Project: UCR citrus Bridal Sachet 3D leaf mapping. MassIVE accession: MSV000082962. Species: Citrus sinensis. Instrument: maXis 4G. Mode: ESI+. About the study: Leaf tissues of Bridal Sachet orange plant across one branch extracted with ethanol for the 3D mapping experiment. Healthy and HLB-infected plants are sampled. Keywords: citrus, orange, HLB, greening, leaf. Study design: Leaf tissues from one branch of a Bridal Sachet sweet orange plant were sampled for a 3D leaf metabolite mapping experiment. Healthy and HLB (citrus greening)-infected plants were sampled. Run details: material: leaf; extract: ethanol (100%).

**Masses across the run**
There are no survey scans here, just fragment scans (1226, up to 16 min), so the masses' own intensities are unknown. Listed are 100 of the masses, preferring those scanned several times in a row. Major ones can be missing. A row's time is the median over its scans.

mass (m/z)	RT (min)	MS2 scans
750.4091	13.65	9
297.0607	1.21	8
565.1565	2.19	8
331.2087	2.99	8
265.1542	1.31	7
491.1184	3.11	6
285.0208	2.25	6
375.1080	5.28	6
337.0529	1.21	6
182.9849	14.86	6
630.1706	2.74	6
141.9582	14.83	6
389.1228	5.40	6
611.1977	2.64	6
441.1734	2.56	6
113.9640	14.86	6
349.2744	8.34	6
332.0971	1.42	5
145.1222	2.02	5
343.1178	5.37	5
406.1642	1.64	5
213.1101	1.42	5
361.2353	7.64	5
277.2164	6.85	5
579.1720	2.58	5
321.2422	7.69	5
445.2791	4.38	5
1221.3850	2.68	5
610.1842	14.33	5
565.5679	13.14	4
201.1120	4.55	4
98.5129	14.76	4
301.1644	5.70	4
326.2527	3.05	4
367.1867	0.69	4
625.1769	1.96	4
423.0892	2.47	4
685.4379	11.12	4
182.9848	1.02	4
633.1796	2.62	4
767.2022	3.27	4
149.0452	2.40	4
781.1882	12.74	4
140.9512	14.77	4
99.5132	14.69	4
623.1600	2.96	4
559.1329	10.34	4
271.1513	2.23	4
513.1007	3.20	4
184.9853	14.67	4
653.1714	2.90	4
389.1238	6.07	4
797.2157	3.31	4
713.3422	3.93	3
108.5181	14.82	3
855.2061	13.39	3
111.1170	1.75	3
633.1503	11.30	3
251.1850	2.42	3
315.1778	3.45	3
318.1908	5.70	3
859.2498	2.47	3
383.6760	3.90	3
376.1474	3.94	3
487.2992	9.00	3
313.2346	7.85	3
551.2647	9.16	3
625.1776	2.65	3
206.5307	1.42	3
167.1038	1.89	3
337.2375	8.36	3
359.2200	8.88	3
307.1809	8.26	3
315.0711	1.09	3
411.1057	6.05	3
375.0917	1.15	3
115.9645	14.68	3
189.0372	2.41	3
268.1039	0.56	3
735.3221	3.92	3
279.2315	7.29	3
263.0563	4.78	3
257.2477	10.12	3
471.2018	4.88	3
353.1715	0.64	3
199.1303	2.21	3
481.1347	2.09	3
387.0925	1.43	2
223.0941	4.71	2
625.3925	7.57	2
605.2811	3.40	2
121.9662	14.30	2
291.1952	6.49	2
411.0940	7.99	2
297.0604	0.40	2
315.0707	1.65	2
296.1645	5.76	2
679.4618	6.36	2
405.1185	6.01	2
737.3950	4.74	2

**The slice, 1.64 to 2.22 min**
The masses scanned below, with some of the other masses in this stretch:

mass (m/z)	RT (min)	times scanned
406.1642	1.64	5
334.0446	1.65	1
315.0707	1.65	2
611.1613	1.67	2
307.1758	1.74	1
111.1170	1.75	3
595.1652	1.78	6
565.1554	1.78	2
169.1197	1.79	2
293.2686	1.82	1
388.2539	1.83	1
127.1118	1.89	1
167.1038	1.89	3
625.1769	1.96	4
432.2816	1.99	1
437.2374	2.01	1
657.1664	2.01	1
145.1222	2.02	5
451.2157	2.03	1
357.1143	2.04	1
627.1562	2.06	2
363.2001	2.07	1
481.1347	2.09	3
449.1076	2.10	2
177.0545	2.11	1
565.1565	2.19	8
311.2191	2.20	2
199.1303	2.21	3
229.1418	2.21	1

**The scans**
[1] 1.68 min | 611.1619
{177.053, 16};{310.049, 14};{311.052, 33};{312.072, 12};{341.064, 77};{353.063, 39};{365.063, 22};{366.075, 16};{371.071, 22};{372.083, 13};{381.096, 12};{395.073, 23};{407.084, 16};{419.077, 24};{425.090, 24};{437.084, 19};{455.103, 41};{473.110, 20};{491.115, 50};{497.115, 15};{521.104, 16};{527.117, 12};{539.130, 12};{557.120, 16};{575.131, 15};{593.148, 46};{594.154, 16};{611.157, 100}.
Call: Composition C27H31O16+; not identified further.

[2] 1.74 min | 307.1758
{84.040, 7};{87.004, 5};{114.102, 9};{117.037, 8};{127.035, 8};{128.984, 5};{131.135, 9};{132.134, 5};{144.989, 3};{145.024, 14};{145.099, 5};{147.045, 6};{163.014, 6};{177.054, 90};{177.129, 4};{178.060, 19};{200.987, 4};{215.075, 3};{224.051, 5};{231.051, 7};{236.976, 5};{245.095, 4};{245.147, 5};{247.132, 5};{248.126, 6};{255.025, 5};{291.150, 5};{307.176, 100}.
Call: [M+H]+ of C15H22N4O3; probably Feruloyl agmatine, COc1cc(C=CC(=O)NCCCCNC(=N)N)ccc1O or a near isomer. Likely class: Cinnamic acids and derivatives.
Structure candidates for C15H22N4O3 [M+H]+, most likely first: 0.45 Feruloyl agmatine, COc1cc(C=CC(=O)NCCCCNC(=N)N)ccc1O; 0.55 not listed

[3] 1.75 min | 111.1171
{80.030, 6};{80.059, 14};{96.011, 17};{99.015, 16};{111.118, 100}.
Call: Ion formula probably C8H15+.

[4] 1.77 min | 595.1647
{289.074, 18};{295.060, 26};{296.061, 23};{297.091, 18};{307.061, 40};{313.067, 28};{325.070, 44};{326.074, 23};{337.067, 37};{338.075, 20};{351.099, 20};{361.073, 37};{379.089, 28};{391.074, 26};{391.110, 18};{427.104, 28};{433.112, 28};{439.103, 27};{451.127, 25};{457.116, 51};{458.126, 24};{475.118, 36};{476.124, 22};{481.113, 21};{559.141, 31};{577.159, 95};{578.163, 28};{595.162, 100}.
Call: Composition C27H31O15+; not identified further.

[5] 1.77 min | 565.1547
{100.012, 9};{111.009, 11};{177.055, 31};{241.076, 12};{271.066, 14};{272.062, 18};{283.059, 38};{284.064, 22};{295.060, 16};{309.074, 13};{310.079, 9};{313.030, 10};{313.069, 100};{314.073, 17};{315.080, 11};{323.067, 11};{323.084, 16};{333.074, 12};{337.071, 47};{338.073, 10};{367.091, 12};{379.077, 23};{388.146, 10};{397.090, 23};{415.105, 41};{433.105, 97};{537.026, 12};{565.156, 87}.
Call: Composition C26H29O14+; not identified further. Likely class: Flavonoids.

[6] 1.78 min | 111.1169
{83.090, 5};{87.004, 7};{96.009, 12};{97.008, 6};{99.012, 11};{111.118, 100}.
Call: Ion formula probably C8H15+. A better scan would help confirm this.

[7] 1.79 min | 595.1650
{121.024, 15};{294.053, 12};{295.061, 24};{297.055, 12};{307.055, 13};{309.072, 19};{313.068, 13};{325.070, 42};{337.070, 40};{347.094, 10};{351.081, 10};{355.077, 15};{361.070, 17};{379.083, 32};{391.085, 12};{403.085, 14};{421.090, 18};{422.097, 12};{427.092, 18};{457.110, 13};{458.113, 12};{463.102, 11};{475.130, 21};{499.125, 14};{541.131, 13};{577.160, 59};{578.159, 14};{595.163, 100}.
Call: Precursor loses 3 H2O to 541.131. Composition C27H31O15+; not identified further. Likely class: Flavonoids.

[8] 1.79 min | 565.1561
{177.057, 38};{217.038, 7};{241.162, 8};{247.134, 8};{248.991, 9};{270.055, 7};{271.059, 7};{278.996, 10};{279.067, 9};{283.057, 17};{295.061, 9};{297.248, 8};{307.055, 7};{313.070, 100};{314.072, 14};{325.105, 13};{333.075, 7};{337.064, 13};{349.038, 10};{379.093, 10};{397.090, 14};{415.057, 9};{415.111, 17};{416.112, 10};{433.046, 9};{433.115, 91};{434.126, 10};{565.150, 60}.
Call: Assigned product ions: 433.115 C21H21O10+, 313.070 C17H13O6+, 283.057 C16H11O5+. Composition C26H29O14+; not identified further.

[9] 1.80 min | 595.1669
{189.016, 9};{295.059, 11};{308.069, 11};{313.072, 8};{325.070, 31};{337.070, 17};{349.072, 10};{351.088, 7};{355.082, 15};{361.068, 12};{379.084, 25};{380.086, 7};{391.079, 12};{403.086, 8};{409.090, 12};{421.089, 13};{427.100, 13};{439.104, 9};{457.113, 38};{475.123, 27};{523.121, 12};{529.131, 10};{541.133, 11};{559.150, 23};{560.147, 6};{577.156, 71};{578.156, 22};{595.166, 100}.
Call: [M+H]+ of C27H30O15. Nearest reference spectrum Vicenin 2, O=c1cc(-c2ccc(O)cc2)oc2c(C3OC(CO)C(O)C(O)C3O)c(O)c(C3OC(CO)C(O)C(O)C3O)c(O)c12; the fit is partial, so an isomer is as likely. (Phenylpropanoids and polyketides > Flavonoids)

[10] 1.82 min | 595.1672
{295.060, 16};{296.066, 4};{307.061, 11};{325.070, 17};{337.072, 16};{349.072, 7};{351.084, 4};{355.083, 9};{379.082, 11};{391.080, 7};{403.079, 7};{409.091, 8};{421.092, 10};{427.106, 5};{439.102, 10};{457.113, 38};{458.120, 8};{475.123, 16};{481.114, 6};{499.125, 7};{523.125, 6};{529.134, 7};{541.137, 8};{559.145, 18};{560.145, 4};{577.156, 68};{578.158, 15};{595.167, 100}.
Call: Putatively Vicenin 2 (C27H30O15, [M+H]+): O=c1cc(-c2ccc(O)cc2)oc2c(C3OC(CO)C(O)C(O)C3O)c(O)c(C3OC(CO)C(O)C(O)C3O)c(O)c12. Compound class: Phenylpropanoids and polyketides / Flavonoids.

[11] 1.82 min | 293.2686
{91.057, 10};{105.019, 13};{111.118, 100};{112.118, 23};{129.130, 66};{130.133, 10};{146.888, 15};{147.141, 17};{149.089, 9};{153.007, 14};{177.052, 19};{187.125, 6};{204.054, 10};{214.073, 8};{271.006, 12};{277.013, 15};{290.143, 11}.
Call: Composition C16H37O4+; not identified further. A better scan would help confirm this. Some main peaks are unassigned, so the spectrum may be mixed.

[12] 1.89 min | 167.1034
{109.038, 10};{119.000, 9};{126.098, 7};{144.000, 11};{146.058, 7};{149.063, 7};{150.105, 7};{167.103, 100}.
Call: Ion formula probably C6H11N6+. A better scan would help confirm this.

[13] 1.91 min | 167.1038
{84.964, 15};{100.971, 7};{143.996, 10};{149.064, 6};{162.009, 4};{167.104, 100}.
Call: Ion formula probably C6H11N6+. A better scan would help confirm this.

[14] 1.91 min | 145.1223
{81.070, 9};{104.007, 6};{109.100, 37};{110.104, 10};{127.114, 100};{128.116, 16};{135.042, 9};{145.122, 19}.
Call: Precursor loses 2 H2O to 109.100. Composition C8H17O2+; not identified further. Another ion of the same compound would help confirm this.

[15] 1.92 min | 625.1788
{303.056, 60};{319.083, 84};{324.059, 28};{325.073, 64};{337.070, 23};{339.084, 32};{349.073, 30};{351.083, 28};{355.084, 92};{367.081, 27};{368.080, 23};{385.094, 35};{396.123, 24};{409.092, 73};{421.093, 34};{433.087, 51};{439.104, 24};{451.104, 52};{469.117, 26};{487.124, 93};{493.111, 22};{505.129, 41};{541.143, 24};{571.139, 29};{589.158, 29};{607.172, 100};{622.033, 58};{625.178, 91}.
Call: Precursor loses 2 H2O to 589.158. Ion formula probably C28H33O16+.

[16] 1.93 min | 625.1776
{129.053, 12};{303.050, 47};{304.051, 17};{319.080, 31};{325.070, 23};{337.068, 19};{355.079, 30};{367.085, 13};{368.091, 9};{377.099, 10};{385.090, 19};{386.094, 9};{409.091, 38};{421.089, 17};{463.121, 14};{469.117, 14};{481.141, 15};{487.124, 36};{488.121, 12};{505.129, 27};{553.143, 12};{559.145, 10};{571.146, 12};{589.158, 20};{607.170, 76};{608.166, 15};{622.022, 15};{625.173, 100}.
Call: Precursor loses 2 H2O to 589.158, 3 H2O to 571.146, C6H10O5 to 463.121. Assigned product ions: 319.080 C16H15O7+, 303.050 C15H11O7+. Composition C28H33O16+; not identified further.

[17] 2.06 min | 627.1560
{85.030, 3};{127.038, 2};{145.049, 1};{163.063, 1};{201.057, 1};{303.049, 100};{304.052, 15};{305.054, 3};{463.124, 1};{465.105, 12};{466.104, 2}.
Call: C27H31O17+; most likely C27H30O17 as [M+H]+. No structure assigned. Likely class: Flavonoids.
Structure candidates for C27H30O17 [M+H]+, most likely first: 0.24 q-Gal-glu, O=c1c(OC2OC(CO)C(O)C(O)C2O)c(-c2ccc(O)c(O)c2)oc2cc(OC3OC(CO)C(O)C(O)C3O)cc(O)c12; 0.07 Quercetin 3-gentiobioside, O=c1c(OC2OC(COC3OC(CO)C(O)C(O)C3O)C(O)C(O)C2O)c(-c2ccc(O)c(O)c2)oc2cc(O)cc(O)c12; 0.07 Quercetin 3-O-sophoroside, O=c1c(OC2OC(CO)C(O)C(O)C2OC2OC(CO)C(O)C(O)C2O)c(-c2ccc(O)c(O)c2)oc2cc(O)cc(O)c12; 0.04 Quercetin-3,4'-O-di-beta-glucoside, O=c1c(OC2OC(CO)C(O)C(O)C2O)c(-c2ccc(OC3OC(CO)C(O)C(O)C3O)c(O)c2)oc2cc(O)cc(O)c12; 0.04 Quercetin 3-beta-laminaribioside, O=c1c(OC2OC(CO)C(O)C(OC3OC(CO)C(O)C(O)C3O)C2O)c(-c2ccc(O)c(O)c2)oc2cc(O)cc(O)c12; 0.54 not listed

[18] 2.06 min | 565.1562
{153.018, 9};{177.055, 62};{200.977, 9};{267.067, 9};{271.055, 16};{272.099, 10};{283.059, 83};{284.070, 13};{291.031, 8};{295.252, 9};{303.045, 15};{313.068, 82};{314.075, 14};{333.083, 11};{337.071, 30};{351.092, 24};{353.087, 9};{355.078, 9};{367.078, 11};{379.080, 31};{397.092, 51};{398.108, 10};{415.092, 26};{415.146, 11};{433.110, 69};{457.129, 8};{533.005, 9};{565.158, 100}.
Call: C26H29O14+; most likely C26H28O14 as [M+H]+. No structure assigned.

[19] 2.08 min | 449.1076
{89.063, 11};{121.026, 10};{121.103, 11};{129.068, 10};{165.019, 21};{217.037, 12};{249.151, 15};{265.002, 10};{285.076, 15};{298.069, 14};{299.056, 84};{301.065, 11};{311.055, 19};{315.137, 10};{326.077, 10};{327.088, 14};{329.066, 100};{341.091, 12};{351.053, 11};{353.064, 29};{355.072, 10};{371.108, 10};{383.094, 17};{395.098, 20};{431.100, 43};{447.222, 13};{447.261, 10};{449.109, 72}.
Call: Composition C21H21O11+; not identified further.

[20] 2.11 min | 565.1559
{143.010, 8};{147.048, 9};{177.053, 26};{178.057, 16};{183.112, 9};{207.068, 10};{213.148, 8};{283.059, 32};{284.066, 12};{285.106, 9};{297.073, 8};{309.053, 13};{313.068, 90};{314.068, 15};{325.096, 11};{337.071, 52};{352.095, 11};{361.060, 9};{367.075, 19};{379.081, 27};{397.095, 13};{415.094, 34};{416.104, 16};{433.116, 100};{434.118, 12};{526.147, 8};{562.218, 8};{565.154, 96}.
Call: Composition C26H29O14+; not identified further.
Structure candidates for C26H28O14 [M+H]+, most likely first: 0.14 O=c1cc(-c2ccc(O)cc2)oc2c(C3OC(CO)C(O)C(O)C3OC3OC(CO)C(O)C3O)c(O)cc(O)c12; 0.04 Ficuflavoside, O=c1cc(-c2ccc(O)cc2)oc2c(C3OC(CO)C(O)C(O)C3OC3OCC(O)(CO)C3O)c(O)cc(O)c12; 0.04 Isovitexin 2''-O-arabinoside, O=c1cc(-c2ccc(O)cc2)oc2cc(O)c(C3OC(CO)C(O)C(O)C3OC3OCC(O)C(O)C3O)c(O)c12; 0.78 not listed

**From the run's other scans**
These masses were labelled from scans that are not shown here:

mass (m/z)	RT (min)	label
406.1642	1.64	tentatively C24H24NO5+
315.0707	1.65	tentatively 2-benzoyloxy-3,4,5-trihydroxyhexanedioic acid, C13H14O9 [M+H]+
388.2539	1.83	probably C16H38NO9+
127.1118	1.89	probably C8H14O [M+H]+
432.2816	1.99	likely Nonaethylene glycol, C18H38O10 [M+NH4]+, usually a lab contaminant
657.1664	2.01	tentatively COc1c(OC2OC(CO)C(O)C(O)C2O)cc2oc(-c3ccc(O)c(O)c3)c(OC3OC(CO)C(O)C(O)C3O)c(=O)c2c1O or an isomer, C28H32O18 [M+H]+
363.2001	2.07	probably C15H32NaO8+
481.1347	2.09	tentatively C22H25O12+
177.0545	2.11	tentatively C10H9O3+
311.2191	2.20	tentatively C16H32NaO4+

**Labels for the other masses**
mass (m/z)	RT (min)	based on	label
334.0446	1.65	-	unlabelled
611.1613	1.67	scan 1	C27H31O16+
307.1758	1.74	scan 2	likely Feruloyl agmatine or an isomer, C15H22N4O3 [M+H]+
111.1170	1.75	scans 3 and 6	tentatively C8H15+
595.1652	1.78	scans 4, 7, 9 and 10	putatively Vicenin 2, C27H30O15 [M+H]+
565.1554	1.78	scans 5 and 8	C26H29O14+
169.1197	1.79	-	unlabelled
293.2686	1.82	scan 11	probably C16H37O4+ (the spectrum may be mixed)
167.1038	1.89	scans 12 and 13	tentatively C6H11N6+
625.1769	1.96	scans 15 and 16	tentatively C28H33O16+
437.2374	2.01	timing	probably [M+Na]+ of the molecule that gives 432.2816 (likely Nonaethylene glycol), usually a lab contaminant
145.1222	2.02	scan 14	probably C8H17O2+
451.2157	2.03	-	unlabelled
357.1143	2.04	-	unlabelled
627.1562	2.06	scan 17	probably C27H30O17 [M+H]+
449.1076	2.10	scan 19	C21H21O11+
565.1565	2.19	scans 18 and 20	probably C26H28O14 [M+H]+
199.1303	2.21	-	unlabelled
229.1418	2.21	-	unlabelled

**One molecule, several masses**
- At 1.99 min, 2 masses probably come from one molecule, likely Nonaethylene glycol (C18H38O10), usually a lab contaminant: 432.2816 [M+NH4]+ and 437.2374 [M+Na]+.